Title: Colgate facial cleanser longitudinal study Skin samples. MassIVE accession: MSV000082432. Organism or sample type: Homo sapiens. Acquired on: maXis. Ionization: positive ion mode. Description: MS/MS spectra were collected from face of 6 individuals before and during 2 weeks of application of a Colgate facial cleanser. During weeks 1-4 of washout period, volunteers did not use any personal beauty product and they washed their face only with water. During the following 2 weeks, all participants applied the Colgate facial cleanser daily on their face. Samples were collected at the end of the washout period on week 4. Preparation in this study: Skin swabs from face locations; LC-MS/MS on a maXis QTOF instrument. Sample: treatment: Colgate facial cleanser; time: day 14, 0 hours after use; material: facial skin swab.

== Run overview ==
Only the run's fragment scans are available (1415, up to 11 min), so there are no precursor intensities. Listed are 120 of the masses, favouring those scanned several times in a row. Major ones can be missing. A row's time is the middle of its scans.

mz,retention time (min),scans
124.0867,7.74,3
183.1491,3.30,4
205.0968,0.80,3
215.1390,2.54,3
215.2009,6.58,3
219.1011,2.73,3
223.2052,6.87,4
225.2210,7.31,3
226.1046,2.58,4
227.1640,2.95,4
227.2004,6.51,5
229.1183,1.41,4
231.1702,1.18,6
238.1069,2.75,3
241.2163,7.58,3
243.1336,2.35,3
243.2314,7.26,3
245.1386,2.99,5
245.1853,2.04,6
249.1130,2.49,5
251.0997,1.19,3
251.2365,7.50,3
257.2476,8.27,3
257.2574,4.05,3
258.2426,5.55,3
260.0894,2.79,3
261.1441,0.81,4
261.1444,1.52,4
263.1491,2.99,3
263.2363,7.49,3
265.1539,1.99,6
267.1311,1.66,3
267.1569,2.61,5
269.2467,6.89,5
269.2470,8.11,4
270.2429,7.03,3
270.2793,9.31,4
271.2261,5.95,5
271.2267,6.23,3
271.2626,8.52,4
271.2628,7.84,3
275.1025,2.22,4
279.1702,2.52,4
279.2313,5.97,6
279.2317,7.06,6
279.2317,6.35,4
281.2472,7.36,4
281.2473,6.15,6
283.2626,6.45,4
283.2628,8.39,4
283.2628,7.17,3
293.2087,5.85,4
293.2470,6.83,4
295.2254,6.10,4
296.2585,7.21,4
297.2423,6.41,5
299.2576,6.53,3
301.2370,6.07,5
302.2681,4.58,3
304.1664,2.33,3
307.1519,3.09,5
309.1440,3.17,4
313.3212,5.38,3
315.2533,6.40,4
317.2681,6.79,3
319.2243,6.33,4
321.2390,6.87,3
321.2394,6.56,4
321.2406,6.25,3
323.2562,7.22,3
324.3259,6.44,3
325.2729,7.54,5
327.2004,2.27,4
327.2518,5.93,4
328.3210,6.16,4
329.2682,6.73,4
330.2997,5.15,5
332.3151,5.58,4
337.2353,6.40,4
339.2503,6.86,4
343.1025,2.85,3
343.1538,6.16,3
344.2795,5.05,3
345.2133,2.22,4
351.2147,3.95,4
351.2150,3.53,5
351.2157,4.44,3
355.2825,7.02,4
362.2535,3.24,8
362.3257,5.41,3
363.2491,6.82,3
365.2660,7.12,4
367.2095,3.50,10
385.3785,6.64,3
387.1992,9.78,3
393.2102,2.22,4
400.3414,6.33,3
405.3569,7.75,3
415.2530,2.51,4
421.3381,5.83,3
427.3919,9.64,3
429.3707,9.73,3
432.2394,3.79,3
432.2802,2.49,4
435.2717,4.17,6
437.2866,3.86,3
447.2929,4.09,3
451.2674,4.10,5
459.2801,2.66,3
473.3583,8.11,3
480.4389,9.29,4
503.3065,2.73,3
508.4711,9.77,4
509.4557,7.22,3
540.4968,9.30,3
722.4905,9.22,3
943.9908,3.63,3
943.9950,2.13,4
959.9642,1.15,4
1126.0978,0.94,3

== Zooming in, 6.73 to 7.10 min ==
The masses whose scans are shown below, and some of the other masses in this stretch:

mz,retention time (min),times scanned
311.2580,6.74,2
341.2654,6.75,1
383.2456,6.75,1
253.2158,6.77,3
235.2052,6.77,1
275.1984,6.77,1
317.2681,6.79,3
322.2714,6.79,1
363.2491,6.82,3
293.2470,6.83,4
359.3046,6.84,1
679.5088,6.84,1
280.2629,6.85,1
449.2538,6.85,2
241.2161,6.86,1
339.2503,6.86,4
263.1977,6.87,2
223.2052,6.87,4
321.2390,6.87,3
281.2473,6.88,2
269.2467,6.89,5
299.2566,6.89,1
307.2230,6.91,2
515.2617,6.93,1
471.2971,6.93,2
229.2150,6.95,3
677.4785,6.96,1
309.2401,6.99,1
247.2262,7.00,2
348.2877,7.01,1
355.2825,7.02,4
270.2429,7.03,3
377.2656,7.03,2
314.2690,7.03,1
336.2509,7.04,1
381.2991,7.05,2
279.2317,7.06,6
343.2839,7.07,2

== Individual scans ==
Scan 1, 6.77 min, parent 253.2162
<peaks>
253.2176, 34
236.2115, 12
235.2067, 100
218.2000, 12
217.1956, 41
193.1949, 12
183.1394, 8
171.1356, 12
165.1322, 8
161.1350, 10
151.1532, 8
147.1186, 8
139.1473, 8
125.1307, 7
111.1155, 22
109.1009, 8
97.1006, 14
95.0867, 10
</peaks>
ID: Ion formula C16H29O2+; adduct and structure open.
Peak formulas, by exact mass:
253.2176 precursor
235.2067 C16H27O+
217.1956 C16H25+
193.1949 C14H25+
139.1473 C10H19+
111.1155 C8H15+
109.1009 C8H13+
97.1006 C7H13+
95.0867 C7H11+

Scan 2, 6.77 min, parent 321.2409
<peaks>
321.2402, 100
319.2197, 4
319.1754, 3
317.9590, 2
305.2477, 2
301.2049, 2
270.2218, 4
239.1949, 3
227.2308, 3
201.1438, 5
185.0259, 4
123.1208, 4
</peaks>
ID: Ion formula C20H33O3+; adduct and structure open. This scan alone may not settle the call.

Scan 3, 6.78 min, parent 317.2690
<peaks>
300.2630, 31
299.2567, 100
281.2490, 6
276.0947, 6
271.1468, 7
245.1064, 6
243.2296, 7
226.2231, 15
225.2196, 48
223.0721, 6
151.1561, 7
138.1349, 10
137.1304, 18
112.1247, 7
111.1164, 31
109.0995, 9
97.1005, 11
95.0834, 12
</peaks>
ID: Probably MG 15:0, C18H36O4, as [M+H]+.
Peak formulas, by exact mass:
299.2567 C18H35O3+
281.2490 C18H33O2+
243.2296 C15H31O2+
225.2196 C15H29O+
111.1164 C8H15+
97.1005 C7H13+

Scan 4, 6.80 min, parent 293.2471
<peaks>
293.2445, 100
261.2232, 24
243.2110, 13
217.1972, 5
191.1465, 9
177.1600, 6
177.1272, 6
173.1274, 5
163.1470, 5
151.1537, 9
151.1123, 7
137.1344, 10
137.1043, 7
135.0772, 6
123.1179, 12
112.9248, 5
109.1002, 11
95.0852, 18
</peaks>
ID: Ion formula C19H33O2+; adduct and structure open.

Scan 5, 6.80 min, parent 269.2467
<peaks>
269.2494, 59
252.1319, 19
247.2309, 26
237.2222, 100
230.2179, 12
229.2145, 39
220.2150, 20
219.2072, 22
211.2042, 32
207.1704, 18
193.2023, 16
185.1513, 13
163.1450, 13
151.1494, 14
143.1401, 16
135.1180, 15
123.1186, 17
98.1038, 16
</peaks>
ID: Ion C17H33O2+, likely [M+H]+ of C17H32O2; structure open.

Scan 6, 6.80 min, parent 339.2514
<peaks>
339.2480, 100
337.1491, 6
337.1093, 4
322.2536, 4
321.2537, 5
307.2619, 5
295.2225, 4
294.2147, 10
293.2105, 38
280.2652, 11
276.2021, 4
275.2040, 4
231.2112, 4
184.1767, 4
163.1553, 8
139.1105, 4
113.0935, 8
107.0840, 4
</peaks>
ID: Comes out with scan 3, and together they fit one molecule, C18H36O4, as [M+H]+ there and [M+Na]+ here. From this scan alone: Mass differences fit C2H6O to 293.2105. Low-mass fragments fit 163.1553 C6H19N4O+.

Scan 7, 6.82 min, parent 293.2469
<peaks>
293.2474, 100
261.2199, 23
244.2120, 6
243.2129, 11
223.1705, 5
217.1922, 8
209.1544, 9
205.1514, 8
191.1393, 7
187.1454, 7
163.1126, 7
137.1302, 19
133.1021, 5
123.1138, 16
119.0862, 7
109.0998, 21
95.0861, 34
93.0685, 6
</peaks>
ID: Ion formula C19H33O2+; adduct and structure open.

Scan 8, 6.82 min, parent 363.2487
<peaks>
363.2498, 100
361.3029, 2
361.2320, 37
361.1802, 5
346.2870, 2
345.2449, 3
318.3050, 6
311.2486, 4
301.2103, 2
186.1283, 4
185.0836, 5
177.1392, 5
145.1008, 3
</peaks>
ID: Tentative composition C20H36NaO4+. This ion alone may not settle the call.

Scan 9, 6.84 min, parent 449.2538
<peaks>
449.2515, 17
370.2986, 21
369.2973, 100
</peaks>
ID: [M+Na]+ of C20H42O7S; probably 2-[2-(2-tetradecoxyethoxy)ethoxy]ethyl hydrogen sulfate, CCCCCCCCCCCCCCOCCOCCOCCOS(=O)(=O)O or a near isomer. Likely class: Organic sulfuric acids and derivatives.
Peak formulas, by exact mass:
449.2515 precursor
369.2973 C20H42NaO4+

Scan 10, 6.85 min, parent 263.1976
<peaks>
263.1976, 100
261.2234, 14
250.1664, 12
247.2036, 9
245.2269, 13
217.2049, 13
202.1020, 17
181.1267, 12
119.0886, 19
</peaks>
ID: Tentative composition C15H28NaO2+. This scan alone may not settle the call.

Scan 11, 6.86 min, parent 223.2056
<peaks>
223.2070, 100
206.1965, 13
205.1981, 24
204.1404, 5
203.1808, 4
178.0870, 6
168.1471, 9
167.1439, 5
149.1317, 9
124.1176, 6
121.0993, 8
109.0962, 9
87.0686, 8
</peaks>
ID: Ion C15H27O+, likely [M+H]+ of C15H26O; structure open.

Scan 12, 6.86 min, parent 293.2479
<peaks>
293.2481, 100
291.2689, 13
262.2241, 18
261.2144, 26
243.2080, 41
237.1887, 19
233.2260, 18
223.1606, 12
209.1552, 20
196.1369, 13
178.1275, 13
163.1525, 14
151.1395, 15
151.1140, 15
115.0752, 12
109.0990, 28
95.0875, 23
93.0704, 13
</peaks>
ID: Ion formula C19H33O2+; adduct and structure open. Some main peaks are unassigned, so the spectrum may be mixed.

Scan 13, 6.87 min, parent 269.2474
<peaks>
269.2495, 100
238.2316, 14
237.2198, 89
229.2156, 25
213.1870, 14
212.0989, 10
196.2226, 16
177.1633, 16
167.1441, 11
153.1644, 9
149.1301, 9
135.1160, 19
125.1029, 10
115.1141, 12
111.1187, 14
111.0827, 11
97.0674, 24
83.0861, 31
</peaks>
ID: Ion C17H33O2+, likely [M+H]+ of C17H32O2; structure open.
Peak formulas, by exact mass:
269.2495 precursor
237.2198 C16H29O+
229.2156 C14H29O2+
167.1441 C11H19O+
153.1644 C11H21+
135.1160 C10H15+
83.0861 C6H11+

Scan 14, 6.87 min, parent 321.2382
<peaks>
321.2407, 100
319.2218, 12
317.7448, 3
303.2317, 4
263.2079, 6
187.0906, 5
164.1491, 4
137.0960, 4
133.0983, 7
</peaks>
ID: Tentative composition C18H34NaO3+. This ion alone may not settle the call.

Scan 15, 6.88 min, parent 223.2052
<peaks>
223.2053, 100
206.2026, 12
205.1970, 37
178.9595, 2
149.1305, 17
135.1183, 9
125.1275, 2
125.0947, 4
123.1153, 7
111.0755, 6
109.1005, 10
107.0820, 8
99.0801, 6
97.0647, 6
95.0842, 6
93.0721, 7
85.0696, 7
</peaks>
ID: Ion formula C15H27O+; adduct and structure open. This scan alone may not settle the call.

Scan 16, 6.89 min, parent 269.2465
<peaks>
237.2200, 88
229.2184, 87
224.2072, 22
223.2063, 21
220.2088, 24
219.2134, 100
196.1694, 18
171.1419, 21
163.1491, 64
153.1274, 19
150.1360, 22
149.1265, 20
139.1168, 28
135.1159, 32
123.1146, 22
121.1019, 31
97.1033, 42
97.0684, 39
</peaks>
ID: Mass differences fit CH4O to 237.2200, C2H6O to 223.2063.

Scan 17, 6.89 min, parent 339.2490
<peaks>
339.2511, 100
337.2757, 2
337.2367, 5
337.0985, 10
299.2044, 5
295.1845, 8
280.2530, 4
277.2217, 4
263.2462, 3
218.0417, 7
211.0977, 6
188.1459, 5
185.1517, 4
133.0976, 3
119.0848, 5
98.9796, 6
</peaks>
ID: Appears at about the same time as scan 3, and the two masses fit one molecule, C18H36O4, as [M+H]+ there and [M+Na]+ here. That would make the ion C18H36NaO4+.

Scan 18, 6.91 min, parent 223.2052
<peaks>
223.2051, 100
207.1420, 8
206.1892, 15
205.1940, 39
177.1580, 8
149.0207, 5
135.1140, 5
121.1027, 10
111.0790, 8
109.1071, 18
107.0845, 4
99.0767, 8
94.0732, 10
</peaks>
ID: Ion C15H27O+, likely [M+H]+ of C15H26O; structure open.

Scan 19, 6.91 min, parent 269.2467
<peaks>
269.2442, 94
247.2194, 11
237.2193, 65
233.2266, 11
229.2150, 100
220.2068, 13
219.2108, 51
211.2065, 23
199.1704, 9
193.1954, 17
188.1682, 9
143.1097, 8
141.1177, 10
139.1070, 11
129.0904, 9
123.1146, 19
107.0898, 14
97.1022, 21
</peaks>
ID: Mass differences fit CH4O to 237.2193, 2 H2O to 233.2266. Ranked ion formulas (unconfirmed): C17H33O2+, score 0.72. If right, neutral C17H32O2, [M+H]+. If C17H33O2+: assigned product ions: 237.2193 C16H29O+, 233.2266 C17H29+, 229.2150 C14H29O2+, 219.2108 C16H27+, 211.2065 C14H27O+, 199.1704 C12H23O2+, 193.1954 C14H25+, 129.0904 C7H13O2+, 97.1022 C7H13+.

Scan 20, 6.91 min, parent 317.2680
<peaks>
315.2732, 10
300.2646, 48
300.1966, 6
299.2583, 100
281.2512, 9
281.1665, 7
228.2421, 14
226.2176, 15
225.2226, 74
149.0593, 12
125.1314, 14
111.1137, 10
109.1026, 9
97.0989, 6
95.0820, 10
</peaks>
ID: Probably MG 15:0, C18H36O4, as [M+H]+.
Peak formulas, by exact mass:
299.2583 C18H35O3+
225.2226 C15H29O+
125.1314 C9H17+

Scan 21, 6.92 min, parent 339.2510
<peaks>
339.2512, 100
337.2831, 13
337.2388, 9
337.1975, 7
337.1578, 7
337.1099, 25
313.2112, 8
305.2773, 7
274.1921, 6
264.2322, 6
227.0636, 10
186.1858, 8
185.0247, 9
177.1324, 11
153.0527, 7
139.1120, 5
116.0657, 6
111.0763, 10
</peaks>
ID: Comes out with scan 3, and together they fit one molecule, C18H36O4, as [M+H]+ there and [M+Na]+ here. Without that clue: Tentative composition C20H35O4+. This scan alone may not settle the call.

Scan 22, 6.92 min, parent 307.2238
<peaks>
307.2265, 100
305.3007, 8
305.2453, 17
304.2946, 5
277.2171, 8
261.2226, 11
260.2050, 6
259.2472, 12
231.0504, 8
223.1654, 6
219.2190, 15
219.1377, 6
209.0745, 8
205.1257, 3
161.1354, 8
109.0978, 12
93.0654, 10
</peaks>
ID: Tentative composition C19H31O3+. This scan alone may not settle the call.

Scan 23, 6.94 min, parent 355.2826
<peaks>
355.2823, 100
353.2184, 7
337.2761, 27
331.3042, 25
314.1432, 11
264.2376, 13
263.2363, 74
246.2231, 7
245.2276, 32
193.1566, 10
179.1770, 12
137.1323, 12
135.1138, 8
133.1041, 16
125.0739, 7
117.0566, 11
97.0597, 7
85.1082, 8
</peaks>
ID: Probably MG 18:2, C21H38O4, as [M+H]+.

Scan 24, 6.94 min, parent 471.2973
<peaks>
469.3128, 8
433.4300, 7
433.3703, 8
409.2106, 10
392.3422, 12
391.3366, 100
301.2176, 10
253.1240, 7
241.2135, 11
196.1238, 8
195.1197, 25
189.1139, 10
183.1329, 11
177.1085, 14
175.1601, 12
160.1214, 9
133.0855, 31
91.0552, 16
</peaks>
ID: Ion formula C22H47O8S+; adduct and structure open. This scan alone may not settle the call. Some main peaks are unassigned, so the spectrum may be mixed.

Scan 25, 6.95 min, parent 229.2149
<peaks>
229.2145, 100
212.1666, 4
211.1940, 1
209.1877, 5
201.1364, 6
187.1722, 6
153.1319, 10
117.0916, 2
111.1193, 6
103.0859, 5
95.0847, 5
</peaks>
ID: Ion formula C14H29O2+; adduct and structure open. This scan alone may not settle the call.

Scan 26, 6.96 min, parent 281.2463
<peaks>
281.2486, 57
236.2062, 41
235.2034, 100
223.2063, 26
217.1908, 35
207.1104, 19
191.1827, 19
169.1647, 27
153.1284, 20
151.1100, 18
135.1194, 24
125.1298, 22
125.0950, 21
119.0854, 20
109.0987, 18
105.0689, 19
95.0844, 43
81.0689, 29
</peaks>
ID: Probably FA 16:2 ethyl ester, C18H32O2, as [M+H]+.

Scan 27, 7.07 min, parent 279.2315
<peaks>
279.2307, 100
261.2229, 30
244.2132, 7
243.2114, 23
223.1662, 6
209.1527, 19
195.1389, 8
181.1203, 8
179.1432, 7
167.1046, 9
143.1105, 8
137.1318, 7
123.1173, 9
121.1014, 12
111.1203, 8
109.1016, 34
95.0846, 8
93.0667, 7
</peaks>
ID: Ion formula C18H31O2+; adduct and structure open.
Peak formulas, by exact mass:
279.2307 precursor
261.2229 C18H29O+
243.2114 C18H27+
209.1527 C13H21O2+
195.1389 C12H19O2+
179.1432 C12H19O+
137.1318 C10H17+
123.1173 C9H15+
121.1014 C9H13+
109.1016 C8H13+
95.0846 C7H11+

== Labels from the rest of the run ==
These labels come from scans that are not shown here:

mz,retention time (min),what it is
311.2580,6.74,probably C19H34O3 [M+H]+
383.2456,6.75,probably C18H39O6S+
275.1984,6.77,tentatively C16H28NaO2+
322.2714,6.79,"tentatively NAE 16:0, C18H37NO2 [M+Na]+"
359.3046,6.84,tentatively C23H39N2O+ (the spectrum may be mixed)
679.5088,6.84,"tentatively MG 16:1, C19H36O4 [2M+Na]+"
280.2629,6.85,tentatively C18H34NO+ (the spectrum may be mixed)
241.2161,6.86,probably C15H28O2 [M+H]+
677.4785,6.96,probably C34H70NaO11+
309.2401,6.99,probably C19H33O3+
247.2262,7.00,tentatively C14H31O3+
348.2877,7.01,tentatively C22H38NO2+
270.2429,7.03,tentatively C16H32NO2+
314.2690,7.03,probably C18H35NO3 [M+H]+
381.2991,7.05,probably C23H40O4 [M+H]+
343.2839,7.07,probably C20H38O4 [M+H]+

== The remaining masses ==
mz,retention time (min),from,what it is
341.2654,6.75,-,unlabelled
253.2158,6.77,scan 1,C16H29O2+
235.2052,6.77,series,"likely a PEG-type polymer or detergent, one of a series 44.026 Da apart in neutral mass"
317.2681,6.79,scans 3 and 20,"likely MG 15:0, C18H36O4 [M+H]+"
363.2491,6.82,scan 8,tentatively C20H36NaO4+
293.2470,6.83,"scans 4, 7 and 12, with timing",probably [M+H-2H2O]+ of the molecule that gives 679.5088 (tentatively MG 16:1)
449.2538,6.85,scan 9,"likely 2-[2-(2-tetradecoxyethoxy)ethoxy]ethyl hydrogen sulfate or an isomer, C20H42O7S [M+Na]+, usually a lab contaminant"
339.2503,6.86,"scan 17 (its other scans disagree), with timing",probably [M+Na]+ of the molecule that gives 317.2681 (likely MG 15:0)
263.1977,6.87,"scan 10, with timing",probably [M+Na]+ of the molecule that gives 241.2161 (C15H28O2)
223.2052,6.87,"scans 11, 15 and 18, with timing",probably [M+H-H2O]+ of the molecule that gives 241.2161 (C15H28O2)
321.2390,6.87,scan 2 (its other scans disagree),probably C20H33O3+
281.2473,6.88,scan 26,"likely FA 16:2 ethyl ester, C18H32O2 [M+H]+"
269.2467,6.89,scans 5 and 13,probably C17H32O2 [M+H]+
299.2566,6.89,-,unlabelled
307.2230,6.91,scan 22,tentatively C19H31O3+
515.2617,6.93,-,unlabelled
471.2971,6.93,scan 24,probably C22H47O8S+ (the spectrum may be mixed)
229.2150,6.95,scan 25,probably C14H29O2+
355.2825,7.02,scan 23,"likely MG 18:2, C21H38O4 [M+H]+"
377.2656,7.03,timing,probably [M+Na]+ of the molecule that gives 355.2825 (likely MG 18:2)
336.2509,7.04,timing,probably [M+Na]+ of the molecule that gives 314.2690 (C18H35NO3)
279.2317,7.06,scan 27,"C18H31O2+, in a PEG-type series, so probably a contaminant"

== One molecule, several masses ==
- At 6.79 min, 2 masses probably come from one molecule, likely MG 15:0 (C18H36O4): 317.2681 [M+H]+ and 339.2503 [M+Na]+.
- At 6.84 min, 2 masses probably come from one molecule, tentatively MG 16:1 (C19H36O4): 679.5088 [2M+Na]+ and 293.2470 [M+H-2H2O]+.
- At 6.86 min, 3 masses probably come from one molecule, C15H28O2: 241.2161 [M+H]+, 263.1977 [M+Na]+ and 223.2052 [M+H-H2O]+.
- At 7.02 min, 2 masses probably come from one molecule, likely MG 18:2 (C21H38O4): 355.2825 [M+H]+ and 377.2656 [M+Na]+.
- At 7.03 min, 2 masses probably come from one molecule, C18H35NO3: 314.2690 [M+H]+ and 336.2509 [M+Na]+.